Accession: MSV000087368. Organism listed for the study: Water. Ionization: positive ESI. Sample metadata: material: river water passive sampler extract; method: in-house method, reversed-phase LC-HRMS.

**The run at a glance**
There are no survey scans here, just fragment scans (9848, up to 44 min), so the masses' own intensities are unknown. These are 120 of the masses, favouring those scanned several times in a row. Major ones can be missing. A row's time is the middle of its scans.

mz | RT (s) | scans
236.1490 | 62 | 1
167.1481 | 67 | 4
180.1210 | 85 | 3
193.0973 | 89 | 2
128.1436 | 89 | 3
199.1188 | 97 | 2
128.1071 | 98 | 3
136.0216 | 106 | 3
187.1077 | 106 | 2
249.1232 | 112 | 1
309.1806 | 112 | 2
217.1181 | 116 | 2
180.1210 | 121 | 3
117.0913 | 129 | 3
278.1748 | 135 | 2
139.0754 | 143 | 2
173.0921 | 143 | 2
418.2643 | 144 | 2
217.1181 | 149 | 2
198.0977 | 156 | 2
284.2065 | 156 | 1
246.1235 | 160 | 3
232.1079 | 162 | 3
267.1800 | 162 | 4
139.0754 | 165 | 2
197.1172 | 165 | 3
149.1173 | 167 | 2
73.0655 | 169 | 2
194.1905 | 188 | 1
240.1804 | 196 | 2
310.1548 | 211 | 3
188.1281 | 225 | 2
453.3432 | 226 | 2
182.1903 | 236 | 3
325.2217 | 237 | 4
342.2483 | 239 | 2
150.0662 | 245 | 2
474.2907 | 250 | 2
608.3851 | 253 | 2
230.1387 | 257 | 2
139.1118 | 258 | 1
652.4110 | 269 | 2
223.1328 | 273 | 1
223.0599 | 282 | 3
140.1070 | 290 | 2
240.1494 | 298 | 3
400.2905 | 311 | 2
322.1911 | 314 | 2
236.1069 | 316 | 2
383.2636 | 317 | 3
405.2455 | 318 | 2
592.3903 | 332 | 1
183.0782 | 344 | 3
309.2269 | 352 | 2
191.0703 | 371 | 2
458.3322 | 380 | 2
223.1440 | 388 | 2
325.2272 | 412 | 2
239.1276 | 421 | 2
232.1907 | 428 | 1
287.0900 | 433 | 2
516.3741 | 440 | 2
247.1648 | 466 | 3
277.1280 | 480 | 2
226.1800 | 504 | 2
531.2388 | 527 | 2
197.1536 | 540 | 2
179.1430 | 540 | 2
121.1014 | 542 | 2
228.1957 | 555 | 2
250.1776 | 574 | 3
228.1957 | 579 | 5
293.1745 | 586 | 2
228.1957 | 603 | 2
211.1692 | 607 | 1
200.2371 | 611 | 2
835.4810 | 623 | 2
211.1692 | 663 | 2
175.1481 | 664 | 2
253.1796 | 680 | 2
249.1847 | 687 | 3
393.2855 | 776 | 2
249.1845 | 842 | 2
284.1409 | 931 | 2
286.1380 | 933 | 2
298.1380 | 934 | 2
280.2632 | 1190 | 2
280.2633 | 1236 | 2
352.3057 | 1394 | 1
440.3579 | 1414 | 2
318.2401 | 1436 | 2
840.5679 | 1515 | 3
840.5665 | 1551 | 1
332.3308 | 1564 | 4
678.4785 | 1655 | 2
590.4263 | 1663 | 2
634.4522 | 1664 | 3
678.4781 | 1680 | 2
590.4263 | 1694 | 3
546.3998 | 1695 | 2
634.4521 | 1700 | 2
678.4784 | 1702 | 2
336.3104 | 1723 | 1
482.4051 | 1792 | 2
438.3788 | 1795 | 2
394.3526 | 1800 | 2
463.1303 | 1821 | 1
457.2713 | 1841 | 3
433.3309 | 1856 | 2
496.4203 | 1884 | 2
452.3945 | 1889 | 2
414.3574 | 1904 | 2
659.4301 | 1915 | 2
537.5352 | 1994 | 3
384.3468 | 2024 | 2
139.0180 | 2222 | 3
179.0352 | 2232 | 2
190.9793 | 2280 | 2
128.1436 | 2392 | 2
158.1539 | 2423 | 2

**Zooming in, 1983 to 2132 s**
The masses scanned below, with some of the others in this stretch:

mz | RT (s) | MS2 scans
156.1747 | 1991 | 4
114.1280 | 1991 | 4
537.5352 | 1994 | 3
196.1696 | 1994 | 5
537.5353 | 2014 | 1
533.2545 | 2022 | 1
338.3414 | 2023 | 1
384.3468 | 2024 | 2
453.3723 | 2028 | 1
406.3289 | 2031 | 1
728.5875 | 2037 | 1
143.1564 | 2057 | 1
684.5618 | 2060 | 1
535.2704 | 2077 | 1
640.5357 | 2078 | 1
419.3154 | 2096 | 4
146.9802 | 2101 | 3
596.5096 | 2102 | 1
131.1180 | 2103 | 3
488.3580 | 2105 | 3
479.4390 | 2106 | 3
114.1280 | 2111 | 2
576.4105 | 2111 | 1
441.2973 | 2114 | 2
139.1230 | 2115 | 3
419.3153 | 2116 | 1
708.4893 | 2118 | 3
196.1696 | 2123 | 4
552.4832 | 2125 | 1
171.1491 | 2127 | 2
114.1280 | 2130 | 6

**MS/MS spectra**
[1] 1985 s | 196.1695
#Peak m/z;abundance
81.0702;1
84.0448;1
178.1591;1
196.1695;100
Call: Likely formula C12H21NO ([M+H]+, ion C12H22NO+).
Annotated peaks: 196.1695: C12H22NO+ precursor; 178.1591: C12H20N+ loss of H2O; 84.0448: C4H6NO+; 81.0702: C6H9+
Possible structures (probability): OC1(CNCC2(O)CCCC2)CCCC1 as [M+H-H2O]+, p=0.08; NC1C(O)C2CCCC2C2CCCC12 as [M+H]+, p=0.04; other, p=0.88

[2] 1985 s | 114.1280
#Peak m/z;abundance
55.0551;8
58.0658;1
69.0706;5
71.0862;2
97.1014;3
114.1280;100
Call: Composition C7H16N+; not identified further.
Annotated peaks: 114.1280: C7H16N+ precursor; 97.1014: C7H13+ loss of NH3; 71.0862: C5H11+ loss of C2H5N; 69.0706: C5H9+ loss of C2H7N; 58.0658: C3H8N+ loss of C4H8; 55.0551: C4H7+ loss of C3H9N

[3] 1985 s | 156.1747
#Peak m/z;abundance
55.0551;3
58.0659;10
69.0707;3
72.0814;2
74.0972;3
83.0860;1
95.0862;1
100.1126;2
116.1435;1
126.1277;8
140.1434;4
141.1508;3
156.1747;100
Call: Composition C10H22N+; not identified further.
Annotated peaks: 156.1747: C10H22N+ precursor; 140.1434: C9H18N+ loss of CH4; 126.1277: C8H16N+ loss of C2H6; 116.1435: C7H18N+ loss of C3H4; 100.1126: C6H14N+ loss of C4H8; 83.0860: C6H11+ loss of C4H11N; 74.0972: C4H12N+ loss of C6H10; 72.0814: C4H10N+ loss of C6H12; 69.0707: C5H9+ loss of C5H13N; 58.0659: C3H8N+ loss of C7H14; 55.0551: C4H7+
Possible structures for C10H22N [M]+ (probability): 1,1,4,4-tetramethylazepan-1-ium, CC1(C)CCC[N+](C)(C)CC1, p=0.10; 1,1,2,2,3,3-hexamethylpyrrolidin-1-ium, CC1(C)CC[N+](C)(C)C1(C)C, p=0.04; other, p=0.86

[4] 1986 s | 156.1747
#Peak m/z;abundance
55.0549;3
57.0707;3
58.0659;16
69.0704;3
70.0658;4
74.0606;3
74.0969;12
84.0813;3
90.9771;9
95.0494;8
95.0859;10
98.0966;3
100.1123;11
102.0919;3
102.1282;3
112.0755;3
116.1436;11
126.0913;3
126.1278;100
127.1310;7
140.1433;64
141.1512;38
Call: Composition C10H22N+; not identified further.
Annotated peaks: 140.1433: C9H18N+ loss of CH4; 126.1278: C8H16N+ loss of C2H6; 116.1436: C7H18N+ loss of C3H4; 100.1123: C6H14N+ loss of C4H8; 74.0969: C4H12N+ loss of C6H10; 58.0659: C3H8N+ loss of C7H14

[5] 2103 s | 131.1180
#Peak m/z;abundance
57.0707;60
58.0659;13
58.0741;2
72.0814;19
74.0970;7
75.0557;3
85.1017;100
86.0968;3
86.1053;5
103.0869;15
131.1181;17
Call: Likely formula C6H14N2O ([M+H]+, ion C6H15N2O+).
Annotated peaks: 131.1181: C6H15N2O+ precursor; 103.0869: C4H11N2O+ loss of C2H4; 74.0970: C4H12N+ loss of C2H3NO; 72.0814: C4H10N+ loss of C2H5NO; 58.0659: C3H8N+ loss of C3H7NO; 57.0707: C4H9+ loss of C2H6N2O
Possible structures for C6H14N2O [M+H]+ (probability): N-butyl-N-ethylnitrous amide, CCCCN(CC)N=O, p=0.31; other, p=0.69

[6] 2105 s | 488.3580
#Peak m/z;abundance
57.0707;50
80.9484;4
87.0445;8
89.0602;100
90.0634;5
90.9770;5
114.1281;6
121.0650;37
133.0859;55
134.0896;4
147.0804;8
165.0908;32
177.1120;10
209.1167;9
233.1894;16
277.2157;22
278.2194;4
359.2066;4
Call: Likely CC(C)(C)CC(C)(C)c1ccc(OCCOCCOCCOCCOCCOCCO)cc1 (C26H46O7, [M+NH4]+). Likely class: Benzene and substituted derivatives.
Annotated peaks: 359.2066: C18H31O7+ from *c1ccc(OCCOCCOCCOCCOCCOCCO)cc1; 233.1894: C16H25O+ from *CCOc1ccc(C(C)(C)CC(C)(C)C)cc1; 209.1167: C12H17O3+; 165.0908: C10H13O2+; 147.0804: C10H11O+; 121.0650: C8H9O+; 87.0445: C4H7O2+; 57.0707: C4H9+ from *C(C)(C)C
Possible structures for C26H46O7 [M+NH4]+ (probability): CC(C)(C)CC(C)(C)c1ccc(OCCOCCOCCOCCOCCOCCO)cc1, p=0.77; other, p=0.23

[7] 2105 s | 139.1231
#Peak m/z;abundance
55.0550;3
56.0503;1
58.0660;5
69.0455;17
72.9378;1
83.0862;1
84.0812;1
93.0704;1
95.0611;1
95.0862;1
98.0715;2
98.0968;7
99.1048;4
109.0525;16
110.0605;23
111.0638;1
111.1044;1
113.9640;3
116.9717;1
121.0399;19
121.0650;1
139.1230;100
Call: Tentative composition C8H15N2+. The call may need more than this one scan.

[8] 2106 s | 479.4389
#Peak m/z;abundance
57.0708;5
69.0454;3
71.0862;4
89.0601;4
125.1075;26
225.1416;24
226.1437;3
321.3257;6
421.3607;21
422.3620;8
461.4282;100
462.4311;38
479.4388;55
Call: Losses from the precursor: H2O to 461.4282. Small ions: 125.1075 C7H13N2+.

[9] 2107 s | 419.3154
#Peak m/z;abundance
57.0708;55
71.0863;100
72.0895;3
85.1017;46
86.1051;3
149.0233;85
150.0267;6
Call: Likely formula C26H42O4 ([M+H]+, ion C26H43O4+). Likely class: Benzene and substituted derivatives.
Annotated peaks: 149.0233: C8H5O3+; 85.1017: C6H13+; 71.0863: C5H11+; 57.0708: C4H9+

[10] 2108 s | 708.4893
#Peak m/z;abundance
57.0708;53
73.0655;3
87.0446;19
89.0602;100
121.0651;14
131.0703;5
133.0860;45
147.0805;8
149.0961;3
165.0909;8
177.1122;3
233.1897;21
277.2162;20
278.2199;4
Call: Likely Octoxynol-11, CC(C)(C)CC(C)(C)c1ccc(OCCOCCOCCOCCOCCOCCOCCOCCOCCOCCOCCO)cc1 (C36H66O12, [M+NH4]+). Likely class: Benzene and substituted derivatives.
Annotated peaks: 277.2162: C18H29O2+ from *CCOCCOc1ccc(C(C)(C)CC(C)(C)C)cc1; 233.1897: C16H25O+ from *CCOc1ccc(C(C)(C)CC(C)(C)C)cc1; 165.0909: C10H13O2+; 147.0805: C10H11O+; 133.0860: C6H13O3+ from *CCOCCOCCO; 131.0703: C6H11O3+; 121.0651: C8H9O+; 89.0602: C4H9O2+ from *CCOCCO; 87.0446: C4H7O2+; 57.0708: C4H9+ from *C(C)(C)C
Possible structures for C36H66O12 [M+NH4]+ (probability): Octoxynol-11, CC(C)(C)CC(C)(C)c1ccc(OCCOCCOCCOCCOCCOCCOCCOCCOCCOCCOCCO)cc1, p=0.76; CCCCCCCCc1ccc(OCCOCCOCCOCCOCCOCCOCCOCCOCCOCCOCCO)cc1, p=0.03; other, p=0.21

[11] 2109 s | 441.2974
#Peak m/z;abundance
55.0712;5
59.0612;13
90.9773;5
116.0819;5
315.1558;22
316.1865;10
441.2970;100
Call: Composition C26H42NaO4+; not identified further. A better scan would help confirm this.

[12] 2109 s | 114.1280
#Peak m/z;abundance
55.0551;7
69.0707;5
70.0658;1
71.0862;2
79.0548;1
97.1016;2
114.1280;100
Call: Tentative composition C7H16N+. A better scan would help confirm this.
Annotated peaks: 114.1280: C7H16N+ precursor; 97.1016: C7H13+ loss of NH3; 71.0862: C5H11+ loss of C2H5N; 70.0658: C4H8N+ loss of C3H8; 69.0707: C5H9+ loss of C2H7N; 55.0551: C4H7+ loss of C3H9N

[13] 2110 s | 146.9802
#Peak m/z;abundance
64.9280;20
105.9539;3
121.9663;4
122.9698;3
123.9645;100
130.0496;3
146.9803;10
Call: Reads as inorganic or metal-containing ion.

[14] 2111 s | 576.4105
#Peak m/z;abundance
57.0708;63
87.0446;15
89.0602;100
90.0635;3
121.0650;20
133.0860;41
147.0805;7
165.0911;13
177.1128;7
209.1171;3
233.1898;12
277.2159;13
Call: Likely Anapoe-X-114, CC(C)(C)CC(C)(C)c1ccc(OCCOCCOCCOCCOCCOCCOCCOCCO)cc1 (C30H54O9, [M+NH4]+). Likely class: Benzene and substituted derivatives.
Annotated peaks: 277.2159: C18H29O2+ from *CCOCCOc1ccc(C(C)(C)CC(C)(C)C)cc1; 233.1898: C16H25O+ from *CCOc1ccc(C(C)(C)CC(C)(C)C)cc1; 177.1128: C8H17O4+ from *CCOCCOCCOCCO; 165.0911: C10H13O2+; 147.0805: C10H11O+; 133.0860: C6H13O3+ from *CCOCCOCCO; 121.0650: C8H9O+; 89.0602: C4H9O2+ from *CCOCCO; 87.0446: C4H7O2+; 57.0708: C4H9+ from *C(C)(C)C
Possible structures for C30H54O9 [M+NH4]+ (probability): Anapoe-X-114, CC(C)(C)CC(C)(C)c1ccc(OCCOCCOCCOCCOCCOCCOCCOCCO)cc1, p=0.72; other, p=0.28

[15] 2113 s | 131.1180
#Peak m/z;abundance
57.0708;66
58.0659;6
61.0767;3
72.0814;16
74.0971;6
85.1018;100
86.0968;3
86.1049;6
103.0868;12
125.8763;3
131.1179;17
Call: Likely formula C6H14N2O ([M+H]+, ion C6H15N2O+).

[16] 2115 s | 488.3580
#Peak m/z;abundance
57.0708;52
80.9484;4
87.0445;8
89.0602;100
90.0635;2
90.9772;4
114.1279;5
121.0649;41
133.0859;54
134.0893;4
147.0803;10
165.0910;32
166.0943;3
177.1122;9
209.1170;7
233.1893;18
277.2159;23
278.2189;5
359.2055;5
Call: Likely CC(C)(C)CC(C)(C)c1ccc(OCCOCCOCCOCCOCCOCCO)cc1 (C26H46O7, [M+NH4]+). Likely class: Benzene and substituted derivatives.
Annotated peaks: 359.2055: C18H31O7+ from *c1ccc(OCCOCCOCCOCCOCCOCCO)cc1; 233.1893: C16H25O+ from *CCOc1ccc(C(C)(C)CC(C)(C)C)cc1; 209.1170: C12H17O3+; 165.0910: C10H13O2+; 147.0803: C10H11O+; 121.0649: C8H9O+; 87.0445: C4H7O2+; 57.0708: C4H9+ from *C(C)(C)C
Possible structures for C26H46O7 [M+NH4]+ (probability): CC(C)(C)CC(C)(C)c1ccc(OCCOCCOCCOCCOCCOCCO)cc1, p=0.76; other, p=0.24

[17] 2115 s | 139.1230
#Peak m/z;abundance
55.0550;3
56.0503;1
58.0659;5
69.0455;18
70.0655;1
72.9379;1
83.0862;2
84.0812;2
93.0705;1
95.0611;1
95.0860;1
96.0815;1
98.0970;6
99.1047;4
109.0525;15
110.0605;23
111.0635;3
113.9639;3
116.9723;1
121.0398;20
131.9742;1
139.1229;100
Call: Tentative composition C8H15N2+. The call may need more than this one scan.

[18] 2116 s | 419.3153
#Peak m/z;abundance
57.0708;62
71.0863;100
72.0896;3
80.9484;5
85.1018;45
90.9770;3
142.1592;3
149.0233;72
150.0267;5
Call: Likely formula C26H42O4 ([M+H]+, ion C26H43O4+). Likely class: Benzene and substituted derivatives.
Annotated peaks: 149.0233: C8H5O3+; 85.1018: C6H13+; 71.0863: C5H11+; 57.0708: C4H9+

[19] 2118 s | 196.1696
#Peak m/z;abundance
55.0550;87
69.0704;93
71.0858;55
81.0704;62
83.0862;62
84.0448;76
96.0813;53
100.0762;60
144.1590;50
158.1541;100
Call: Tentatively N-prop-2-ynylnonanamide, C#CCNC(=O)CCCCCCCC (C12H21NO, [M+H]+).
Annotated peaks: 158.1541: C9H20NO+ loss of C3H2; 100.0762: C5H10NO+ loss of C7H12; 96.0813: C6H10N+; 84.0448: C4H6NO+; 83.0862: C6H11+; 81.0704: C6H9+; 71.0858: C5H11+; 69.0704: C5H9+; 55.0550: C4H7+
Possible structures for C12H21NO [M+H]+ (probability): N-prop-2-ynylnonanamide, C#CCNC(=O)CCCCCCCC, p=0.51; undecanoyl cyanide, CCCCCCCCCCC(=O)C#N, p=0.03; other, p=0.46

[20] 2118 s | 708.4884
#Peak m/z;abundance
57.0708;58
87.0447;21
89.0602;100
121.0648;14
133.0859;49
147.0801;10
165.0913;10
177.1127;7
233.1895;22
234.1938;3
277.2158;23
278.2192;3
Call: Likely Octoxynol-11, CC(C)(C)CC(C)(C)c1ccc(OCCOCCOCCOCCOCCOCCOCCOCCOCCOCCOCCO)cc1 (C36H66O12, [M+NH4]+). Likely class: Benzene and substituted derivatives.
Annotated peaks: 277.2158: C18H29O2+ from *CCOCCOc1ccc(C(C)(C)CC(C)(C)C)cc1; 233.1895: C16H25O+ from *CCOc1ccc(C(C)(C)CC(C)(C)C)cc1; 177.1127: C8H17O4+ from *CCOCCOCCOCCO; 165.0913: C10H13O2+; 147.0801: C10H11O+; 133.0859: C6H13O3+ from *CCOCCOCCO; 121.0648: C8H9O+; 89.0602: C4H9O2+ from *CCOCCO; 87.0447: C4H7O2+; 57.0708: C4H9+ from *C(C)(C)C
Possible structures for C36H66O12 [M+NH4]+ (probability): Octoxynol-11, CC(C)(C)CC(C)(C)c1ccc(OCCOCCOCCOCCOCCOCCOCCOCCOCCOCCOCCO)cc1, p=0.76; CCCCCCCCc1ccc(OCCOCCOCCOCCOCCOCCOCCOCCOCCOCCOCCO)cc1, p=0.03; other, p=0.21

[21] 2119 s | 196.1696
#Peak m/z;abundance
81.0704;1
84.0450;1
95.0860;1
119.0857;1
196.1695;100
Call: Likely formula C12H21NO ([M+H]+, ion C12H22NO+).
Annotated peaks: 196.1695: C12H22NO+ precursor; 119.0857: C9H11+; 95.0860: C7H11+; 84.0450: C4H6NO+; 81.0704: C6H9+

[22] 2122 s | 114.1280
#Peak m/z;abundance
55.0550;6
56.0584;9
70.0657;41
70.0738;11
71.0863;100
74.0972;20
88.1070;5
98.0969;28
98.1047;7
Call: Tentative composition C7H16N+.
Annotated peaks: 98.0969: C6H12N+ loss of CH4; 74.0972: C4H12N+ loss of C3H4; 71.0863: C5H11+ loss of C2H5N; 70.0657: C4H8N+ loss of C3H8; 55.0550: C4H7+ loss of C3H9N

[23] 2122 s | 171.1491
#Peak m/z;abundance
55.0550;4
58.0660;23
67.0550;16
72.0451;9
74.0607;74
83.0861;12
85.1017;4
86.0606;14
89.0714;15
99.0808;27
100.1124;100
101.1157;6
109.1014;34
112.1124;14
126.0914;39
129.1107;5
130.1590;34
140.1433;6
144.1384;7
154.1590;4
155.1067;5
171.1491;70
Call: Likely formula C9H18N2O ([M+H]+, ion C9H19N2O+).
Annotated peaks: 171.1491: C9H19N2O+ precursor; 144.1384: C8H18NO+ loss of HCN; 126.0914: C7H12NO+ loss of C2H7N; 112.1124: C7H14N+ loss of C2H5NO; 109.1014: C8H13+ loss of CH6N2O; 100.1124: C6H14N+ loss of C3H5NO; 99.0808: C6H11O+ loss of C3H8N2; 89.0714: C3H9N2O+ loss of C6H10; 86.0606: C4H8NO+ loss of C5H11N; 85.1017: C6H13+ loss of C3H6N2O; 83.0861: C6H11+ loss of C3H8N2O; 74.0607: C3H8NO+ loss of C6H11N; 72.0451: C3H6NO+ loss of C6H13N; 67.0550: C5H7+; 58.0660: C3H8N+; 55.0550: C4H7+

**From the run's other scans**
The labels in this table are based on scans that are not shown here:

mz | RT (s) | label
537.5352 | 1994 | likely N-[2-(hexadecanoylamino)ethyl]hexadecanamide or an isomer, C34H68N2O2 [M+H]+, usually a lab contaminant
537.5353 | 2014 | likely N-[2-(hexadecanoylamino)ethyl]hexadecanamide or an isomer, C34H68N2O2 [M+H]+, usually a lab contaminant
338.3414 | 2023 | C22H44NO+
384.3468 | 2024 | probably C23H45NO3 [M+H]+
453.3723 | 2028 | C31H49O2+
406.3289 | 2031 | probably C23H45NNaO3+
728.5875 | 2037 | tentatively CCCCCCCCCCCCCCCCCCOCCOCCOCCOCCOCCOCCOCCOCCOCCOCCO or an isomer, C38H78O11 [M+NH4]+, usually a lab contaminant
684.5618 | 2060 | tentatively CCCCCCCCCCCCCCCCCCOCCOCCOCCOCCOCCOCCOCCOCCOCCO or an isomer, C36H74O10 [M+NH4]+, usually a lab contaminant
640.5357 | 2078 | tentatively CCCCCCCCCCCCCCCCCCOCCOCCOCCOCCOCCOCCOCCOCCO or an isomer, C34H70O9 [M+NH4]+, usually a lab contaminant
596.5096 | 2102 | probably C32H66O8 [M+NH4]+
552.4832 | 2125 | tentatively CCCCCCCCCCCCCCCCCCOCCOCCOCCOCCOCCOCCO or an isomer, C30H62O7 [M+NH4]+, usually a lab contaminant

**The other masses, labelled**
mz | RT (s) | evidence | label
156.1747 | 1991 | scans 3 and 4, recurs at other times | C10H22N+ (perhaps background, or a peak's tail)
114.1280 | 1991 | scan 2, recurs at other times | C7H16N+ (perhaps background, or a peak's tail)
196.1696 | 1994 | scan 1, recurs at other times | probably C12H21NO [M+H]+ (perhaps background, or a peak's tail)
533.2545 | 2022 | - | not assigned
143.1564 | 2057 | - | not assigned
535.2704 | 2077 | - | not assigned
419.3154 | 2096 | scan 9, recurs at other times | probably C26H42O4 [M+H]+ (perhaps background, or a peak's tail)
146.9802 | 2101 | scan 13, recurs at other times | probably an inorganic or metal-containing ion (perhaps background, or a peak's tail)
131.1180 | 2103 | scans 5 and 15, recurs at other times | probably C6H14N2O [M+H]+ (perhaps background, or a peak's tail)
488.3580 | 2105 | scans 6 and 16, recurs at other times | likely CC(C)(C)CC(C)(C)c1ccc(OCCOCCOCCOCCOCCOCCO)cc1, C26H46O7 [M+NH4]+, usually a lab contaminant (perhaps background, or a peak's tail)
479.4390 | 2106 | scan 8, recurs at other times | not assigned (perhaps background, or a peak's tail)
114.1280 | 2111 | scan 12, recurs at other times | tentatively C7H16N+ (perhaps background, or a peak's tail)
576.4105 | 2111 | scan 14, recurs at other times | likely Anapoe-X-114, C30H54O9 [M+NH4]+, usually a lab contaminant (perhaps background, or a peak's tail)
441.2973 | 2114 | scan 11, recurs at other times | probably C26H42NaO4+ (perhaps background, or a peak's tail)
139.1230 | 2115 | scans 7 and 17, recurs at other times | tentatively C8H15N2+ (perhaps background, or a peak's tail)
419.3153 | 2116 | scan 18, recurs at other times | probably C26H42O4 [M+H]+ (perhaps background, or a peak's tail)
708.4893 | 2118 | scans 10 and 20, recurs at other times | likely Octoxynol-11, C36H66O12 [M+NH4]+, usually a lab contaminant (perhaps background, or a peak's tail)
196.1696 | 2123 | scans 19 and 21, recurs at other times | tentatively N-prop-2-ynylnonanamide, C12H21NO [M+H]+ (perhaps background, or a peak's tail)
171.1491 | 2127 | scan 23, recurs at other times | probably C9H18N2O [M+H]+ (perhaps background, or a peak's tail)
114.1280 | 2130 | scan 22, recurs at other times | tentatively C7H16N+ (perhaps background, or a peak's tail)